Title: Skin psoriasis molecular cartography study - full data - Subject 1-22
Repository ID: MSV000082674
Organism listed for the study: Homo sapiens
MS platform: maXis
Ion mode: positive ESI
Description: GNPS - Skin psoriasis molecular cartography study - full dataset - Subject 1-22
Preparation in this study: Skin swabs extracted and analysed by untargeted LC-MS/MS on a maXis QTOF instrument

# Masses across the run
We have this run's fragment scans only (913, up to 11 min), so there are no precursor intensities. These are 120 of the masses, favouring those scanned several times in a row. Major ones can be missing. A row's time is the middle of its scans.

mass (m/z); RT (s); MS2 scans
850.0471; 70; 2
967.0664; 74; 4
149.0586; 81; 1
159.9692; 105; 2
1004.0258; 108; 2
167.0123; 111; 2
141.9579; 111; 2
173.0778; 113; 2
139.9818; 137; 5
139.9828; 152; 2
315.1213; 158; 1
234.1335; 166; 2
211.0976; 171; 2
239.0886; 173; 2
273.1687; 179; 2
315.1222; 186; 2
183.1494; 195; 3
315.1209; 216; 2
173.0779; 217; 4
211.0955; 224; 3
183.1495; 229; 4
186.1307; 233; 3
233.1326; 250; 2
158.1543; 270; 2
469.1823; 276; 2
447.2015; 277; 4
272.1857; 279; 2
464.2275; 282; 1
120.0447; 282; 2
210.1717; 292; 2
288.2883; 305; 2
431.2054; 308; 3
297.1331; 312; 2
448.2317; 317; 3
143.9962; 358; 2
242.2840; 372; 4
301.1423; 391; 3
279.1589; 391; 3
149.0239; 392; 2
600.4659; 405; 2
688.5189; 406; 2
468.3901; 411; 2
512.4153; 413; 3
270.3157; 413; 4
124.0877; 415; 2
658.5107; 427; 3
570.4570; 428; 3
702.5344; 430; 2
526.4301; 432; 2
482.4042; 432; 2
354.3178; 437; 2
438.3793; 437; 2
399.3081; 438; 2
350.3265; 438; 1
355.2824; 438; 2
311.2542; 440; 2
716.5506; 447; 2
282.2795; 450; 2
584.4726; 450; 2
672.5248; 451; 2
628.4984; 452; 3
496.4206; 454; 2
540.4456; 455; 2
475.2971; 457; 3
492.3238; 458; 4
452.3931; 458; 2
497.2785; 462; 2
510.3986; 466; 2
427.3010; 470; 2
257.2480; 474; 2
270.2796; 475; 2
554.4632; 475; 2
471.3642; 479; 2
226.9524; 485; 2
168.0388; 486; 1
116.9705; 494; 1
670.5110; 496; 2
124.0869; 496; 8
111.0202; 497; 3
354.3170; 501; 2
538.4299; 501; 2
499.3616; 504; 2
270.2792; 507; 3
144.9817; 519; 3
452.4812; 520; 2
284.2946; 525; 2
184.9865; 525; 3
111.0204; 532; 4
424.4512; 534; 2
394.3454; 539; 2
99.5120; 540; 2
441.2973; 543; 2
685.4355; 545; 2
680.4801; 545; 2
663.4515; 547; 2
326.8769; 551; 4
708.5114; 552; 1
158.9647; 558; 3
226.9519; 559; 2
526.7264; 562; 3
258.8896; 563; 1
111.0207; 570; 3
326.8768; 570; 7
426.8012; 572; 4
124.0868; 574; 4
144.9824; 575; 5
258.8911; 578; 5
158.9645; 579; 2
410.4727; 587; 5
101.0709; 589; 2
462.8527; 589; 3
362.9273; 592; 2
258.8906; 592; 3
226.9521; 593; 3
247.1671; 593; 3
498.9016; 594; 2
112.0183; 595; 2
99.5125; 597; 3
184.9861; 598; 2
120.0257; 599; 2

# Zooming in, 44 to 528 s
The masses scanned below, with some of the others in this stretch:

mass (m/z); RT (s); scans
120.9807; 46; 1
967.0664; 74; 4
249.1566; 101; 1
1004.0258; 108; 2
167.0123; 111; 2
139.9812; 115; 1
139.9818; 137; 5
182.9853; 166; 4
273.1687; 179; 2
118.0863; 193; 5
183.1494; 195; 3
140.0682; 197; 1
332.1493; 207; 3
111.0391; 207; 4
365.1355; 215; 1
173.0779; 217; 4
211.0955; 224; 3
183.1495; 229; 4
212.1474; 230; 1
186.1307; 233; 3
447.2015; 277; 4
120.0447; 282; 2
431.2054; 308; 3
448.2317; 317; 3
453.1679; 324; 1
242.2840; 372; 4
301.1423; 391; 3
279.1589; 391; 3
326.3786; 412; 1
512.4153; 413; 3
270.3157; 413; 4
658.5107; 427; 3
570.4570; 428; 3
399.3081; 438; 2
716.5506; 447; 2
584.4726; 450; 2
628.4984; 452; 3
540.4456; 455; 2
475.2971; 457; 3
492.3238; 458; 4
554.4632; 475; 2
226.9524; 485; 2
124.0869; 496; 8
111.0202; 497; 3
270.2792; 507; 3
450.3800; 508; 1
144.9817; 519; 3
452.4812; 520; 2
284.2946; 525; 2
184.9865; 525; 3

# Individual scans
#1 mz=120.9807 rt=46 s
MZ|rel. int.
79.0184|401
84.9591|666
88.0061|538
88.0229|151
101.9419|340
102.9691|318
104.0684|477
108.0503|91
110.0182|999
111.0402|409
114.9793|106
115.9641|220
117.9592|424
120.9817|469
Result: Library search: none. No formula scored well. Precursor loses H2O to 102.9691, 2 H2O to 84.9591.

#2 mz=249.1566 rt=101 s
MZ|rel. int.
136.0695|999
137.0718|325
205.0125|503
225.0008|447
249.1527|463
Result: Best ion formula, uncertain: C12H22N2NaO2+. This scan alone may not settle the call. Some main peaks are unassigned, so the spectrum may be mixed.

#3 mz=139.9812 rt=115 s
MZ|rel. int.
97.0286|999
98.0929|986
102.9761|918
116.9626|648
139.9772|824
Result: Reads as inorganic or metal-containing ion. This scan alone may not settle the call.

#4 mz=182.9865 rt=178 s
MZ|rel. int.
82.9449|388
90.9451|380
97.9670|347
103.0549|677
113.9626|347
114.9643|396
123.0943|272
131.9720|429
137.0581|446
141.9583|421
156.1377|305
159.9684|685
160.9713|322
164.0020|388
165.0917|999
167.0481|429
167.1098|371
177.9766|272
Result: Reads as inorganic or metal-containing ion. This scan alone may not settle the call.

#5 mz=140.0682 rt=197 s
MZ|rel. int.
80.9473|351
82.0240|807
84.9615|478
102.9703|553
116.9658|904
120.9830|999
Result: Best ion formula, uncertain: C5H11NNaO2+. Another ion of the same compound would help confirm this. Some main peaks are unassigned, so the spectrum may be mixed.

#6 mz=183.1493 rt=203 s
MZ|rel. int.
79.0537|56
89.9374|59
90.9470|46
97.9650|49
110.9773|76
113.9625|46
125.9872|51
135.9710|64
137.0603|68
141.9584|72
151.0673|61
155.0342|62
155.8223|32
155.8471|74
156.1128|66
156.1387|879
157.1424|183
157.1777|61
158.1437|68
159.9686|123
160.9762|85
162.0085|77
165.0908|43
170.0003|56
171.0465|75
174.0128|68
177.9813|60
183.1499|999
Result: Best ion formula, uncertain: C10H19N2O+.
Peak formulas, by exact mass:
79.0537: C6H7+
156.1387: C9H18NO+ (HCN lost)
183.1499: C10H19N2O+ (precursor)

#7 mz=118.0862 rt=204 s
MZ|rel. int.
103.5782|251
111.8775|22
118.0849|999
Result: Best ion formula, uncertain: C5H12NO2+. This scan alone may not settle the call.

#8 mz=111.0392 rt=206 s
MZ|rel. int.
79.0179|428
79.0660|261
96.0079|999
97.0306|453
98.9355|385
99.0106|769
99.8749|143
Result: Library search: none. No formula scored well.

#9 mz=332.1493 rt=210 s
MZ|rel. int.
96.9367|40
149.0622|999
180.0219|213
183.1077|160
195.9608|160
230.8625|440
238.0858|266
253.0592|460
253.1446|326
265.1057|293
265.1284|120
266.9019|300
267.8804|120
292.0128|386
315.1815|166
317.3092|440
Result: Best ion formula, uncertain: C18H22NO5+. This scan alone may not settle the call. Some main peaks are unassigned, so the spectrum may be mixed.

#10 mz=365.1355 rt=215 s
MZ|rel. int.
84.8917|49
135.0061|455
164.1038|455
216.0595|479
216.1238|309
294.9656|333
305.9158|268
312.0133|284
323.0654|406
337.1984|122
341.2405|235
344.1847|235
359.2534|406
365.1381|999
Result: Composition C20H22NaO5+; not identified further. Another ion of the same compound would help confirm this.

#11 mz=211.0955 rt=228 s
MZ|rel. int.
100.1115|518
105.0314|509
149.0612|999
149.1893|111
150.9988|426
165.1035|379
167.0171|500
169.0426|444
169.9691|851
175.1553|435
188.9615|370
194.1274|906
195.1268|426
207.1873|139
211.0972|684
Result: Best ion formula, uncertain: C11H15O4+. This scan alone may not settle the call. Some main peaks are unassigned, so the spectrum may be mixed.

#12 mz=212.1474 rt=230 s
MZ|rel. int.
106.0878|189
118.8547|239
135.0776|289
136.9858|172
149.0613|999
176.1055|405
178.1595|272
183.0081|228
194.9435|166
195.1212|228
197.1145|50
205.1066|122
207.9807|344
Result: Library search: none. No formula scored well. Precursor loses NH3 to 195.1212, H2S to 178.1595.

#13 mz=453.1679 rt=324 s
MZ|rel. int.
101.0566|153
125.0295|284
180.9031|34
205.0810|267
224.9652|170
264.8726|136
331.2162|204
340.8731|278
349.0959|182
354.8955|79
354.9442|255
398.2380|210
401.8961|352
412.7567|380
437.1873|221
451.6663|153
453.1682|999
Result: Best ion formula, uncertain: C24H30KO6+. Another ion of the same compound would help confirm this. Some main peaks are unassigned, so the spectrum may be mixed.

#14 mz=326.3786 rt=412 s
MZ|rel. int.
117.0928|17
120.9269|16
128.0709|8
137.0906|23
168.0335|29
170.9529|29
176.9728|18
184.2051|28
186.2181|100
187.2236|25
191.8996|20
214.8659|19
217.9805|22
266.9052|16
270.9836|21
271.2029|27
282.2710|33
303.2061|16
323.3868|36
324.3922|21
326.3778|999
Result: Best ion formula, uncertain: C22H48N+.

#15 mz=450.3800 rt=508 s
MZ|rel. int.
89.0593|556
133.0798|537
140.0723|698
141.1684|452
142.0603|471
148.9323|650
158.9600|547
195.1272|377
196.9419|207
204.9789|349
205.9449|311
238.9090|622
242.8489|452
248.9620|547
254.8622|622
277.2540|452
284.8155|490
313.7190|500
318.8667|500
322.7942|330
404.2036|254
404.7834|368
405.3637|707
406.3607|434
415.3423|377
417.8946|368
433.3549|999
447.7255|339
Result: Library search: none. No formula scored well. Precursor loses NH3 to 433.3549, H2O + NH3 to 415.3423.

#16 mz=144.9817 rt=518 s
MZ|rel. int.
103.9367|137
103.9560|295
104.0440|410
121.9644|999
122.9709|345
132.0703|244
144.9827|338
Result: Best ion formula, uncertain: C2H7ClO3P+. This scan alone may not settle the call. Some main peaks are unassigned, so the spectrum may be mixed.

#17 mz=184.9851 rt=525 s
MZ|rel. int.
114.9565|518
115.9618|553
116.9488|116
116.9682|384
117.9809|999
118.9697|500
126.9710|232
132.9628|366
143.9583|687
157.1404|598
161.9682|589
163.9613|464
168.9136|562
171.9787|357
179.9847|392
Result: Reads as inorganic or metal-containing ion. This scan alone may not settle the call.

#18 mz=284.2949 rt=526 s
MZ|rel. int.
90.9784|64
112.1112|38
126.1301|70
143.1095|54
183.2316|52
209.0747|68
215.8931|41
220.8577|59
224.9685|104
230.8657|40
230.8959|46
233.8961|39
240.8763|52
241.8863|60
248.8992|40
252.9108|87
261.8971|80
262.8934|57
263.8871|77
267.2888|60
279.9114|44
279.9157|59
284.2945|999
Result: Best ion formula, uncertain: C18H38NO+.

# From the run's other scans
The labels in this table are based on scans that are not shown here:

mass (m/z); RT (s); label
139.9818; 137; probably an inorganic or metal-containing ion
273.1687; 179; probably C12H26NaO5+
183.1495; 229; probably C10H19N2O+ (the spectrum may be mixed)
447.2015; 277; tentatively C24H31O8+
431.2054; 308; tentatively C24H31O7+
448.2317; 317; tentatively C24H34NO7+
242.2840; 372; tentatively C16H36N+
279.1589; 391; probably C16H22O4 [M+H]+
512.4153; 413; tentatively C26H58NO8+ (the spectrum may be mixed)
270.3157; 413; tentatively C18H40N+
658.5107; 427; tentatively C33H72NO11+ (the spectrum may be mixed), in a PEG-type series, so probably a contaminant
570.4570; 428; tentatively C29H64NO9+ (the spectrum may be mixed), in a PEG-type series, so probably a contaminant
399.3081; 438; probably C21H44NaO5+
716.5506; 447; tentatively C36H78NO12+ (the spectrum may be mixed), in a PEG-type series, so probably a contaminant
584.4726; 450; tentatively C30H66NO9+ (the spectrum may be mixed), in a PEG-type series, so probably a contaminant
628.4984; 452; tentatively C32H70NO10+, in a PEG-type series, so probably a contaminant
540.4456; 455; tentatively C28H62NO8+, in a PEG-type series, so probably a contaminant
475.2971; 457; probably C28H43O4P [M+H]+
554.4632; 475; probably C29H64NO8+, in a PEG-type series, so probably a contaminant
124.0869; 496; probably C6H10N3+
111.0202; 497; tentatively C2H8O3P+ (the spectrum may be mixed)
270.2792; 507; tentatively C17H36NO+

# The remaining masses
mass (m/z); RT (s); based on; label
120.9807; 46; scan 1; unknown
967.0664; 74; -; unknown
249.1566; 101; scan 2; tentatively C12H22N2NaO2+ (the spectrum may be mixed)
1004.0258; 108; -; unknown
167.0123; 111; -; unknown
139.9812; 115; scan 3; probably an inorganic or metal-containing ion
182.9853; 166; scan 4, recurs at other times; probably an inorganic or metal-containing ion (perhaps background, or a peak's tail)
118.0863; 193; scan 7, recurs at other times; tentatively C5H12NO2+ (perhaps background, or a peak's tail)
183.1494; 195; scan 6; tentatively C10H19N2O+
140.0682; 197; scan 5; tentatively C5H11NNaO2+ (the spectrum may be mixed)
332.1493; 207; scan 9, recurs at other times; tentatively C18H22NO5+ (the spectrum may be mixed) (perhaps background, or a peak's tail)
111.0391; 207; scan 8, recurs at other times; unknown (perhaps background, or a peak's tail)
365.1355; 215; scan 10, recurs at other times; probably C20H22NaO5+ (perhaps background, or a peak's tail)
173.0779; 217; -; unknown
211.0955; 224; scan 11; tentatively C11H15O4+ (the spectrum may be mixed)
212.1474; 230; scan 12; unknown
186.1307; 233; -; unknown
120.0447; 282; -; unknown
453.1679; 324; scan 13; tentatively C24H30KO6+ (the spectrum may be mixed)
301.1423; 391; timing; probably [M+Na]+ of the molecule that gives 279.1589 (C16H22O4)
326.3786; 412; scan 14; tentatively C22H48N+
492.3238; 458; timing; probably [M+NH4]+ of the molecule that gives 475.2971 (C28H43O4P)
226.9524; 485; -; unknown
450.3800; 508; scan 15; unknown
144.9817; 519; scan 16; tentatively C2H7ClO3P+ (the spectrum may be mixed)
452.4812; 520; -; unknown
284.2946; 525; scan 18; tentatively C18H38NO+
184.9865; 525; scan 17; probably an inorganic or metal-containing ion

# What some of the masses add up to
- At 391 s, 2 masses probably come from one molecule, C16H22O4: 279.1589 [M+H]+ and 301.1423 [M+Na]+.
- At 457 s, 2 masses probably come from one molecule, C28H43O4P: 475.2971 [M+H]+ and 492.3238 [M+NH4]+.